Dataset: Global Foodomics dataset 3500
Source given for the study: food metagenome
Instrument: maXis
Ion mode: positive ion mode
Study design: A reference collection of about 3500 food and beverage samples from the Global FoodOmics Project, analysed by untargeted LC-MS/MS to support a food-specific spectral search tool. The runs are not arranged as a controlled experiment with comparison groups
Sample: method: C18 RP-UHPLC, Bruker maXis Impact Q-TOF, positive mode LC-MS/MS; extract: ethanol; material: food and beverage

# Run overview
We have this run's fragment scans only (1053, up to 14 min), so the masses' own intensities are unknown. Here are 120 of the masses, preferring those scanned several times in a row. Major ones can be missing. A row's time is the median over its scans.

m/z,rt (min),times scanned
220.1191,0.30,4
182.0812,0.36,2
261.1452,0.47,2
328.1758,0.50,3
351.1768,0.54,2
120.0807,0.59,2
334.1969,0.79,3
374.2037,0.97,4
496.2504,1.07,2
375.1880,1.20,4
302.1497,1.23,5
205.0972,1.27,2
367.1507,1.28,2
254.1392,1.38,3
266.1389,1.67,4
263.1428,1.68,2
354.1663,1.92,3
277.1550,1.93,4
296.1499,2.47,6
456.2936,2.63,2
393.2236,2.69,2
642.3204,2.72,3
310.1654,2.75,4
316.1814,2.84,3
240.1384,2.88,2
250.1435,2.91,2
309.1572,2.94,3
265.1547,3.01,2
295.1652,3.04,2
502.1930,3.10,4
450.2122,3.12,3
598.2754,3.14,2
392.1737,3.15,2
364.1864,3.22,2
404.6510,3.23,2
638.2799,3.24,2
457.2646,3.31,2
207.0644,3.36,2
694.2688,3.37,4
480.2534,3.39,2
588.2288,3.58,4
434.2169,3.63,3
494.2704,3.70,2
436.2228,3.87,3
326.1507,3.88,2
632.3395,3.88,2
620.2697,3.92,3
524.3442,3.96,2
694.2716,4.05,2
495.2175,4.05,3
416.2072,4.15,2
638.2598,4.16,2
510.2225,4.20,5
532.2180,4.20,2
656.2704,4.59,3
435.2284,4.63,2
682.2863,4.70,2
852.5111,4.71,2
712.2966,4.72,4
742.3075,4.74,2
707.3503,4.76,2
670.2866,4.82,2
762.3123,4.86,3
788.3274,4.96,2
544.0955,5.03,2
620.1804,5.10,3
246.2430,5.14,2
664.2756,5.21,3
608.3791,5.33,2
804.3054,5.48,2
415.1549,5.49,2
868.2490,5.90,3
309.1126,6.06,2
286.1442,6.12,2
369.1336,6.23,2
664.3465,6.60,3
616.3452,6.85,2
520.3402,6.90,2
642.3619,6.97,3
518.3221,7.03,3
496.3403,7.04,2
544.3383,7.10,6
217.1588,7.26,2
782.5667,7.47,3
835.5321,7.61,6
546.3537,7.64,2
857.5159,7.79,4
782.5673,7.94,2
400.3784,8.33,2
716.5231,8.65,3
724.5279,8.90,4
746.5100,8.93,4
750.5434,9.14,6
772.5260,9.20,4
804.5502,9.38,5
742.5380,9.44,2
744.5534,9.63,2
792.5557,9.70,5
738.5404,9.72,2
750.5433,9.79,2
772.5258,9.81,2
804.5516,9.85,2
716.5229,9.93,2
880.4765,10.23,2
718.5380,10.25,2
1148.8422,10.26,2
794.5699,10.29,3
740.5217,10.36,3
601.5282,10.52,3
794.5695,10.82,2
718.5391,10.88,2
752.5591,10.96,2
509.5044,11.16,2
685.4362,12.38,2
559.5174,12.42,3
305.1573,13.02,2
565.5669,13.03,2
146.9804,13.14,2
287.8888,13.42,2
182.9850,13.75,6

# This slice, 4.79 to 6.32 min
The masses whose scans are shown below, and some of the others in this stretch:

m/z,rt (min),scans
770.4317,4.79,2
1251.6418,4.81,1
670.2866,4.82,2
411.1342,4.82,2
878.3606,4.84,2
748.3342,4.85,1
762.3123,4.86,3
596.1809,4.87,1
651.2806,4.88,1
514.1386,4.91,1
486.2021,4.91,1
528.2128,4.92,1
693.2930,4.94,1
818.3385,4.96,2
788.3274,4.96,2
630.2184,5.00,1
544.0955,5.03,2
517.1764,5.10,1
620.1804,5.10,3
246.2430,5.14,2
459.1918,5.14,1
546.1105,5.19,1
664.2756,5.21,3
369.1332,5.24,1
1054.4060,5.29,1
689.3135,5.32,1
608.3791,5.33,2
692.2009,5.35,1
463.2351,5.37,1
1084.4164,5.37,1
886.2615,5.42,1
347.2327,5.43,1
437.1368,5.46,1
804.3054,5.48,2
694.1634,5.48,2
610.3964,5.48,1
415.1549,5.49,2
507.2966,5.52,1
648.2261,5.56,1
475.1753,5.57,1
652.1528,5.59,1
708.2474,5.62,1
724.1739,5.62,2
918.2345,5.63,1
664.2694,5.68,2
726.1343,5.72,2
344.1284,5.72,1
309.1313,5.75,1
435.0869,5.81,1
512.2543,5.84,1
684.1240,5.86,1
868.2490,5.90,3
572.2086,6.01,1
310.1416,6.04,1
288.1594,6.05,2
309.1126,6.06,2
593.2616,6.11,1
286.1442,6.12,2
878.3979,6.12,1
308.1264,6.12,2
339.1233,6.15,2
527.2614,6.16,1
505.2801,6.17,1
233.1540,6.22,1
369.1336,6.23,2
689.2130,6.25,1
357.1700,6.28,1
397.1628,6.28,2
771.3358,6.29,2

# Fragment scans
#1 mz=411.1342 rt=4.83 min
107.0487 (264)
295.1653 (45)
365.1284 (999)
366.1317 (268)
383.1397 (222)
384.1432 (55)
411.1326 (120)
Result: Losses from the precursor: CO to 383.1397, CH2O2 to 365.1284.

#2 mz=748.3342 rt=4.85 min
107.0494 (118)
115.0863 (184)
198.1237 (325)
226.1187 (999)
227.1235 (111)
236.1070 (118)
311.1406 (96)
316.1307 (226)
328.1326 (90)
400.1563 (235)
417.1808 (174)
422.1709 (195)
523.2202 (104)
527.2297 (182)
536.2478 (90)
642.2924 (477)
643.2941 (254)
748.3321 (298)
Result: Low-mass fragments fit 115.0863 C5H11N2O+, 107.0494 C7H7O+.

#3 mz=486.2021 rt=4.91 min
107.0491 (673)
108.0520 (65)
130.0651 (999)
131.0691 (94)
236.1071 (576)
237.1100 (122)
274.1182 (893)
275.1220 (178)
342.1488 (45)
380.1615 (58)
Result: Low-mass fragments fit 130.0651 C9H8N+, 107.0491 C7H7O+. Possible markers: 130.0651 (indole methylene).

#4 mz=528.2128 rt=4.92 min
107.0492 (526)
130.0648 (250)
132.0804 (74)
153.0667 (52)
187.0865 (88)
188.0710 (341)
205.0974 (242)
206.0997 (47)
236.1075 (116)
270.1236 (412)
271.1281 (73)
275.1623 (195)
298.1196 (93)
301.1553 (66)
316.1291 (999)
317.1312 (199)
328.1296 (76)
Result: C30H30N3O6+; most likely C30H29N3O6 as [M+H]+. No structure assigned. Confidence 0.95.
Assigned peaks:
m/z 107.0492 C7H7O+
m/z 130.0648 C9H8N+
m/z 132.0804 C9H10N+
m/z 153.0667 C7H9N2O2+
m/z 187.0865 C11H11N2O+
m/z 188.0710 C11H10NO2+
m/z 205.0974 C11H13N2O2+
m/z 236.1075 C16H14NO+
m/z 270.1236 C15H16N3O2+
m/z 275.1623 C15H21N3O2+•
m/z 298.1196 C16H16N3O3+
m/z 301.1553 C17H21N2O3+
m/z 316.1291 C16H18N3O4+
m/z 328.1296 C17H18N3O4+

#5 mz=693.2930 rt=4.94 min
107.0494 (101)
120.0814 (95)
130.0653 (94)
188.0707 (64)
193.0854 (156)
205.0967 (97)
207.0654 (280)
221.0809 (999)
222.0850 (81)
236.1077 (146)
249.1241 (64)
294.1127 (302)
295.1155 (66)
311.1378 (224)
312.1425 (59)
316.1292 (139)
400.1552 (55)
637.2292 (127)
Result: Losses from the precursor: C4H8 to 637.2292. Low-mass fragments fit 130.0653 C9H8N+, 120.0814 C8H10N+, 107.0494 C7H7O+.

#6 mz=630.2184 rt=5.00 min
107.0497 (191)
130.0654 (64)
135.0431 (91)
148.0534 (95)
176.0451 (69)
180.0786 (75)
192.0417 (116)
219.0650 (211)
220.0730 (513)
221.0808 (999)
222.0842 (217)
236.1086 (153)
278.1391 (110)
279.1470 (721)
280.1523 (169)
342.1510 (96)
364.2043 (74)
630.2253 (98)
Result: Low-mass fragments fit 130.0654 C9H8N+, 107.0497 C7H7O+.

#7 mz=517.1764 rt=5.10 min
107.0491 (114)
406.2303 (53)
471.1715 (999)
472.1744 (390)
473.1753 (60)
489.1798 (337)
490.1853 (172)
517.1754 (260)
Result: Level 4: C22H22F2N8O5 | [M+H]+.
Assigned peaks:
m/z 107.0491 C7H7O+
m/z 471.1715 C21H21F2N8O3+ (CH2O2 lost)
m/z 489.1798 C21H23F2N8O4+ (CO lost)
m/z 517.1754 C22H23F2N8O5+ (precursor)

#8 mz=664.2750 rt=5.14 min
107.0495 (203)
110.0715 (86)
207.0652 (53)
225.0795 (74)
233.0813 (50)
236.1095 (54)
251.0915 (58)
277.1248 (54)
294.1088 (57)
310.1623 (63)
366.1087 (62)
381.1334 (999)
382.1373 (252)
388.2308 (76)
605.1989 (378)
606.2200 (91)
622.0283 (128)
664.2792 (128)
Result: Low-mass fragments fit 110.0715 C5H8N3+, 107.0495 C7H7O+.

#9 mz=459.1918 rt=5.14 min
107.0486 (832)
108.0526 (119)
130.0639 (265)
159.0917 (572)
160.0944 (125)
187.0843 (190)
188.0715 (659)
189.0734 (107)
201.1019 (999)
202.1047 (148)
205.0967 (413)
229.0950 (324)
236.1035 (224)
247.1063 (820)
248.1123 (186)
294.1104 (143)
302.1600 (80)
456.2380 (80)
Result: C27H27N2O5+; most likely C27H26N2O5 as [M+H]+. No structure assigned. Confidence 0.98. Class: Carboxylic acids and derivatives.
Assigned peaks:
m/z 107.0486 C7H7O+
m/z 159.0917 C10H11N2+
m/z 188.0715 C11H10NO2+
m/z 201.1019 C12H13N2O+
m/z 205.0967 C11H13N2O2+
m/z 229.0950 C10H15NO5+•
m/z 236.1035 C13H16O4+•

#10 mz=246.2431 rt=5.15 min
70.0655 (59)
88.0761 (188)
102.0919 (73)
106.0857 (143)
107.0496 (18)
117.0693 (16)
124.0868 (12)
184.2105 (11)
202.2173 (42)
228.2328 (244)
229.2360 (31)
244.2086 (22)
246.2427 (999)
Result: The ion is C14H32NO2+. Confidence 1.00.
Assigned peaks:
m/z 202.2173 C12H28NO+ (C2H4O lost)
m/z 228.2328 C14H30NO+ (H2O lost)
m/z 246.2427 C14H32NO2+ (precursor)

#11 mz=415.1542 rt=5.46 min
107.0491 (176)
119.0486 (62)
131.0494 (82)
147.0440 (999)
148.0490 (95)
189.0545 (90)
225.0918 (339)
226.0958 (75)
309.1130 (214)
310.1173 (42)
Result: Tentative composition C26H23O5+. Confidence 0.56.
Assigned peaks:
m/z 107.0491 C7H7O+
m/z 119.0486 C8H7O+
m/z 131.0494 C9H7O+
m/z 147.0440 C9H7O2+
m/z 189.0545 C11H9O3+
m/z 225.0918 C15H13O2+
m/z 309.1130 C19H17O4+
Candidates for C26H22O5 [M+H]+, with the chance of each:
0.15 O=C(C=Cc1ccc(O)cc1)C(Cc1ccc(O)cc1)C(=O)C=Cc1ccc(O)cc1 (in silico)
0.85 other

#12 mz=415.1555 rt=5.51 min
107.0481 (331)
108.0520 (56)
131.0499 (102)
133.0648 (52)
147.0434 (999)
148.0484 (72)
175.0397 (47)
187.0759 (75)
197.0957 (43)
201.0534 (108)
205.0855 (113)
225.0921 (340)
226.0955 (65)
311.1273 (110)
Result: Tentative composition C26H23O5+. Confidence 0.56.
Assigned peaks:
m/z 107.0481 C7H7O+
m/z 131.0499 C9H7O+
m/z 133.0648 C9H9O+
m/z 147.0434 C9H7O2+
m/z 175.0397 C10H7O3+
m/z 187.0759 C12H11O2+
m/z 197.0957 C14H13O+
m/z 205.0855 C12H13O3+
m/z 311.1273 C19H19O4+
Candidates for C26H22O5 [M+H]+, with the chance of each:
0.15 O=C(C=Cc1ccc(O)cc1)C(Cc1ccc(O)cc1)C(=O)C=Cc1ccc(O)cc1 (in silico)
0.85 other

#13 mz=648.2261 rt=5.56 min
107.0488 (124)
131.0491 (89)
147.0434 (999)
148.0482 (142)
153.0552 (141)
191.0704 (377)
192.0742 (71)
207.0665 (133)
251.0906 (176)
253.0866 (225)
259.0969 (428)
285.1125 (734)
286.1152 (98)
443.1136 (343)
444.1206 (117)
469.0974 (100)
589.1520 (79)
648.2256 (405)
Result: Low-mass fragments fit 153.0552 C8H9O3+, 107.0488 C7H7O+.

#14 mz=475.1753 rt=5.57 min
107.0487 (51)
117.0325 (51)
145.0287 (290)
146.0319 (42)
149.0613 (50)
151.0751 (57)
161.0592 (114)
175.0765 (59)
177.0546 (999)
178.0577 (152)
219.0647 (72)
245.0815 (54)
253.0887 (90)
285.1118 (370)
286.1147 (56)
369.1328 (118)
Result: C28H27O7+; most likely C28H26O7 as [M+H]+. No structure assigned. Confidence 0.97. Class: Diarylheptanoids.
Assigned peaks:
m/z 107.0487 C7H7O+
m/z 117.0325 C8H5O+
m/z 145.0287 C9H5O2+
m/z 151.0751 C9H11O2+
m/z 161.0592 C10H9O2+
m/z 177.0546 C10H9O3+
m/z 219.0647 C12H11O4+
m/z 245.0815 C14H13O4+
m/z 285.1118 C17H17O4+
m/z 369.1328 C21H21O6+
Candidates for C28H26O7 [M+H]+, with the chance of each:
0.48 COc1cc(C=CC(=O)C(Cc2ccc(O)cc2)C(=O)C=Cc2ccc(O)c(OC)c2)ccc1O
0.04 COc1cc(C=CC(=O)CC(=O)C=Cc2ccc(O)c(OCCc3ccccc3O)c2)ccc1O
0.03 COc1cc(C=CC(=O)CC(=O)C=Cc2ccc(OCc3ccc(O)cc3)c(OC)c2)ccc1O (in silico)
0.45 other

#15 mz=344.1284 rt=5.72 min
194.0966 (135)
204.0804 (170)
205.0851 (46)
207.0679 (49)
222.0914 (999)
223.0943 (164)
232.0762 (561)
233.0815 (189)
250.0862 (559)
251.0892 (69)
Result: C22H18NO3+; most likely C22H17NO3 as [M+H]+. No structure assigned. Confidence 1.00.
Assigned peaks:
m/z 194.0966 C14H12N+
m/z 204.0804 C15H10N+
m/z 222.0914 C15H12NO+
m/z 232.0762 C16H10NO+
m/z 250.0862 C16H12NO2+ (C6H6O lost)

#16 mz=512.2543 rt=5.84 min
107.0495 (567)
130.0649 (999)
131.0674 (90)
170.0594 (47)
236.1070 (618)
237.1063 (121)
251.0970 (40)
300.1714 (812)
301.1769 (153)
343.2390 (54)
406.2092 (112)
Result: Low-mass fragments fit 130.0649 C9H8N+, 107.0495 C7H7O+. Possible markers: 130.0649 (indole methylene).

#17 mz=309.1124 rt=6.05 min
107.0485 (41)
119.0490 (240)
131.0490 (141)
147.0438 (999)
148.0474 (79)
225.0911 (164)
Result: [M+H]+, C19H16O4, O=C(C=Cc1ccc(O)cc1)CC(=O)C=Cc1ccc(O)cc1, Bisdemethoxycurcumin [level 2]. Belongs to Phenylpropanoids and polyketides / Diarylheptanoids.
Assigned peaks:
m/z 107.0485 C7H7O+
m/z 119.0490 C8H7O+ (*C=Cc1ccc(O)cc1)
m/z 131.0490 C9H7O+
m/z 147.0438 C9H7O2+ coumaroyl acylium
m/z 225.0911 C15H13O2+ (C4H4O2 lost)

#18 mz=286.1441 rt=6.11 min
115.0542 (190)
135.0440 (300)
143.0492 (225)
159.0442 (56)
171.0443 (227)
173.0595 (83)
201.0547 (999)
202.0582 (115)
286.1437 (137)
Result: Level 2: Piperine | C17H19NO3 | [M+H]+ | O=C(C=CC=Cc1ccc2c(c1)OCO2)N1CCCCC1 Stereochemistry is not determined. Class: Alkaloids and derivatives.
Assigned peaks:
m/z 115.0542 C9H7+
m/z 135.0440 C8H7O2+
m/z 143.0492 C10H7O+
m/z 159.0442 C10H7O2+
m/z 171.0443 C11H7O2+
m/z 173.0595 C11H9O2+ (*C=CC=Cc1ccc2c(c1)OCO2)
m/z 201.0547 C12H9O3+ (*C(=O)C=CC=Cc1ccc2c(c1)OCO2)
m/z 286.1437 C17H20NO3+ (precursor)

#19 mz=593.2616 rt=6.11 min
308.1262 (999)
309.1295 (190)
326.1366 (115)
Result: Elutes with scan 18, and together they fit one molecule, C17H19NO3, as [M+H]+ there and [2M+Na]+ here. The ion is then C34H38N2NaO6+.
Assigned peaks:
m/z 308.1262 C17H19NNaO3+
m/z 326.1366 C17H21NNaO4+

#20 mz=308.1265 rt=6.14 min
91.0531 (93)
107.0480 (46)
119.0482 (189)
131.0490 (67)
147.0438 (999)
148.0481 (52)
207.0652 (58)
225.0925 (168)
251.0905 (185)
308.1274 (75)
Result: Comes out with scan 18, and the two masses fit one molecule, C17H19NO3, as [M+H]+ there and [M+Na]+ here. [M+Na]+ of C17H19NO3, probably Piperine, O=C(C=CC=Cc1ccc2c(c1)OCO2)N1CCCCC1. Confidence 0.87. Class: Benzodioxoles. This ion alone may not settle the call.
Assigned peaks:
m/z 119.0482 C8H7O+
m/z 131.0490 C9H7O+
m/z 147.0438 C9H7O2+ (*C=Cc1ccc2c(c1)OCO2)
m/z 308.1274 C17H19NNaO3+ (precursor)

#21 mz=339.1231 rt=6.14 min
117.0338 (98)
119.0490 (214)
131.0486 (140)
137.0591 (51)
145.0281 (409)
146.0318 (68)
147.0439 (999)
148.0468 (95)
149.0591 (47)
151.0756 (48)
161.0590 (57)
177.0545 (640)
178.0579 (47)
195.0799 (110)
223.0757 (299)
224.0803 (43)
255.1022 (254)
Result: Putatively Demethoxycurcumin (C20H18O5, [M+H]+): c1(C=CC(=O)CC(=O)C=Cc2ccc(O)c(OC)c2)ccc(O)cc1. Compound class: Phenylpropanoids and polyketides > Diarylheptanoids.
Assigned peaks:
m/z 117.0338 C8H5O+
m/z 119.0490 C8H7O+ (*C=Cc1ccc(O)cc1)
m/z 131.0486 C9H7O+
m/z 137.0591 C8H9O2+
m/z 145.0281 C9H5O2+
m/z 147.0439 C9H7O2+ coumaroyl acylium
m/z 149.0591 C9H9O2+
m/z 151.0756 C9H11O2+
m/z 161.0590 C10H9O2+ (*CC(=O)C=Cc1ccc(O)cc1)
m/z 177.0545 C10H9O3+ feruloyl acylium
m/z 195.0799 C14H11O+
m/z 223.0757 C15H11O2+
m/z 255.1022 C16H15O3+ (C4H4O2 lost)

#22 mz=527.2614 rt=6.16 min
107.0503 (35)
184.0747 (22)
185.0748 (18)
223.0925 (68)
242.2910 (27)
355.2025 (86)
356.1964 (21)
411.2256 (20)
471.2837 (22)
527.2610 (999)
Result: Tentative composition C28H40NaO8+. This ion alone may not settle the call.

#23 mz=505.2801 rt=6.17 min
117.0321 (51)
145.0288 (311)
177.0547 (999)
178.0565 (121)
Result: Tentative composition C28H41O8+. Confidence 0.73.
Assigned peaks:
m/z 145.0288 C9H5O2+
m/z 177.0547 C10H9O3+

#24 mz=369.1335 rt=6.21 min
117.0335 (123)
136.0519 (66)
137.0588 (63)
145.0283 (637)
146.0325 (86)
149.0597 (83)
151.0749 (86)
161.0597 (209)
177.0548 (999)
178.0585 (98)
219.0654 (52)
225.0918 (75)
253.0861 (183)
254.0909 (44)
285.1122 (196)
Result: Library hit: curcumin; C21H20O6; [M+H]+; COc1cc(C=CC(=O)CC(=O)C=Cc2ccc(O)c(OC)c2)ccc1O. Ambiguous: COc1cc(C=CC(=O)C=C(O)C=Cc2ccc(O)c(OC)c2)ccc1O fits too. Class: Phenylpropanoids and polyketides / Diarylheptanoids.
Assigned peaks:
m/z 117.0335 C8H5O+
m/z 137.0588 C8H9O2+
m/z 145.0283 C9H5O2+
m/z 149.0597 C9H9O2+
m/z 151.0749 C9H11O2+
m/z 161.0597 C10H9O2+
m/z 177.0548 C10H9O3+
m/z 219.0654 C12H11O4+
m/z 225.0918 C15H13O2+
m/z 253.0861 C16H13O3+
m/z 285.1122 C17H17O4+ (C4H4O2 lost)

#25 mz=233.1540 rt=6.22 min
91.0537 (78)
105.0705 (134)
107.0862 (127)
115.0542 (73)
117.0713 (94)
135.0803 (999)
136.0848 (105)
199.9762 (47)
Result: The ion is C15H21O2+. Confidence 0.99.
Assigned peaks:
m/z 91.0537 C7H7+
m/z 105.0705 C8H9+
m/z 107.0862 C8H11+
m/z 115.0542 C9H7+
m/z 135.0803 C9H11O+ (C6H10O lost)

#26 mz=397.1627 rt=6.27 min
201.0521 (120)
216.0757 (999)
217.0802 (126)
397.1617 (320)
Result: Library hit: 4-[2-(2,6-dimethoxy-4-prop-2-enylphenoxy)-1-hydroxypropyl]-2-methoxyphenol; C21H26O6; [M+Na]+; C=CCc1cc(OC)c(OC(C)C(O)c2ccc(O)c(OC)c2)c(OC)c1. Belongs to Lignans, neolignans and related compounds.
Assigned peaks:
m/z 201.0521 C10H10NaO3+
m/z 216.0757 C11H13NaO3+•
m/z 397.1617 C21H26NaO6+ (precursor)

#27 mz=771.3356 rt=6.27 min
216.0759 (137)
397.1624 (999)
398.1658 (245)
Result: Comes out with scan 26, and the two masses fit one molecule, C21H26O6, as [M+Na]+ there and [2M+Na]+ here. So this ion is probably C42H52NaO12+.
Assigned peaks:
m/z 216.0759 C11H13NaO3+•
m/z 397.1624 C21H26NaO6+

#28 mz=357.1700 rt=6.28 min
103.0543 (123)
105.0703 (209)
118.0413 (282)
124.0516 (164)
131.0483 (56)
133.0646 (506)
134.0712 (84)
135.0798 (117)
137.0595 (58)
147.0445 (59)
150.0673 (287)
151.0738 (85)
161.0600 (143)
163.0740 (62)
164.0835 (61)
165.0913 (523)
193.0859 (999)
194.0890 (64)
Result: Putatively 4-[2-(2,6-dimethoxy-4-prop-2-enylphenoxy)-1-hydroxypropyl]-2-methoxyphenol (C21H26O6, [M+H-H2O]+): C=CCc1cc(OC)c(OC(C)C(O)c2ccc(O)c(OC)c2)c(OC)c1 Stereochemistry is not determined. Compound class: Lignans, neolignans and related compounds.
Assigned peaks:
m/z 103.0543 C8H7+
m/z 105.0703 C8H9+
m/z 118.0413 C8H6O+•
m/z 124.0516 C7H8O2+•
m/z 131.0483 C9H7O+
m/z 133.0646 C9H9O+
m/z 135.0798 C9H11O+
m/z 137.0595 C8H9O2+
m/z 147.0445 C9H7O2+
m/z 150.0673 C9H10O2+•
m/z 161.0600 C10H9O2+
m/z 165.0913 C10H13O2+
m/z 193.0859 C11H13O3+ (*Oc1c(OC)cc(CC=C)cc1OC)

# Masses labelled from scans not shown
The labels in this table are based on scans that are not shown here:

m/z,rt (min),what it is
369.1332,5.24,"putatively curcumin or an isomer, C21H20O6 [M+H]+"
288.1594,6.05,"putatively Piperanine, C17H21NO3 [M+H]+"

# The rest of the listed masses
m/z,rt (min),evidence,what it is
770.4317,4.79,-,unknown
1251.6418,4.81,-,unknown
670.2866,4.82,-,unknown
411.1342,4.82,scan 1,unknown
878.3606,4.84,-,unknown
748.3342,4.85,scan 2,unknown
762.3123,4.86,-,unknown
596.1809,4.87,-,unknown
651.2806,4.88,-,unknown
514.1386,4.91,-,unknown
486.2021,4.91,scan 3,unknown
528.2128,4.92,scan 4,probably C30H29N3O6 [M+H]+
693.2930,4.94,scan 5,unknown
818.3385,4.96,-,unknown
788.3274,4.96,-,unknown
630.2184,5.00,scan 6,unknown
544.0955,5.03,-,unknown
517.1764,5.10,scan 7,probably C22H22F2N8O5 [M+H]+
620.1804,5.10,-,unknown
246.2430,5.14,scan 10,C14H32NO2+
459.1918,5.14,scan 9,probably C27H26N2O5 [M+H]+
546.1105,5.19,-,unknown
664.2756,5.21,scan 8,unknown
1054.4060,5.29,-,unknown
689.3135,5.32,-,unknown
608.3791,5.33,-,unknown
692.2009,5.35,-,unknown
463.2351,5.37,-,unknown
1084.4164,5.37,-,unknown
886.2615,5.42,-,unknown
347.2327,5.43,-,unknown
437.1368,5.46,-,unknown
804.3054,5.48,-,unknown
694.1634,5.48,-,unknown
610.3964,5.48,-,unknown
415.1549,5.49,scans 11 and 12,tentatively C26H23O5+
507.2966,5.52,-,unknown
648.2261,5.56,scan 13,unknown
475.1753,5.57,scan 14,probably C28H26O7 [M+H]+
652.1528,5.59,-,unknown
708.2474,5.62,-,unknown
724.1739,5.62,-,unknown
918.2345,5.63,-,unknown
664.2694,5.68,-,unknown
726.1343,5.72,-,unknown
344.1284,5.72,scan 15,probably C22H17NO3 [M+H]+
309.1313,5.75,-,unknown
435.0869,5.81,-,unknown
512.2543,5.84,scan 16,unknown
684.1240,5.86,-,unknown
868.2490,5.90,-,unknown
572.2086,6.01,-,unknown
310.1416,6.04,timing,probably [M+Na]+ of the molecule that gives 288.1594 (putatively Piperanine)
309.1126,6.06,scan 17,"putatively Bisdemethoxycurcumin, C19H16O4 [M+H]+"
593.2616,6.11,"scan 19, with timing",probably [2M+Na]+ of the molecule that gives 286.1442 (putatively Piperine)
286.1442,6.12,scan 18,"putatively Piperine, C17H19NO3 [M+H]+"
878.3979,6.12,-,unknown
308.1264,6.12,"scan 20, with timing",probably [M+Na]+ of the molecule that gives 286.1442 (putatively Piperine)
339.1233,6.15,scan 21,"putatively Demethoxycurcumin, C20H18O5 [M+H]+"
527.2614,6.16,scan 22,tentatively C28H40NaO8+
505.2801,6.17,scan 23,tentatively C28H41O8+
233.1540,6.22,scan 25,C15H21O2+
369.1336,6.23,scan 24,"putatively curcumin or an isomer, C21H20O6 [M+H]+"
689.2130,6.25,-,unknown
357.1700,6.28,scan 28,"putatively 4-[2-(2,6-dimethoxy-4-prop-2-enylphenoxy)-1-hydroxypropyl]-2-methoxyphenol, C21H26O6 [M+H-H2O]+"
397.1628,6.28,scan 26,"putatively 4-[2-(2,6-dimethoxy-4-prop-2-enylphenoxy)-1-hydroxypropyl]-2-methoxyphenol, C21H26O6 [M+Na]+"
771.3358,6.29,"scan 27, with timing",probably [2M+Na]+ of the molecule that gives 397.1628 (C21H26O6)

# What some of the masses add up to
- At 6.05 min, 2 masses probably come from one molecule, putatively Piperanine (C17H21NO3): 288.1594 [M+H]+ and 310.1416 [M+Na]+.
- At 6.12 min, 3 masses probably come from one molecule, putatively Piperine (C17H19NO3): 286.1442 [M+H]+, 308.1264 [M+Na]+ and 593.2616 [2M+Na]+.
- At 6.28 min, 2 masses probably come from one molecule, putatively 4-[2-(2,6-dimethoxy-4-prop-2-enylphenoxy)-1-hydroxypropyl]-2-methoxyphenol (C21H26O6): 397.1628 [M+Na]+ and 771.3358 [2M+Na]+.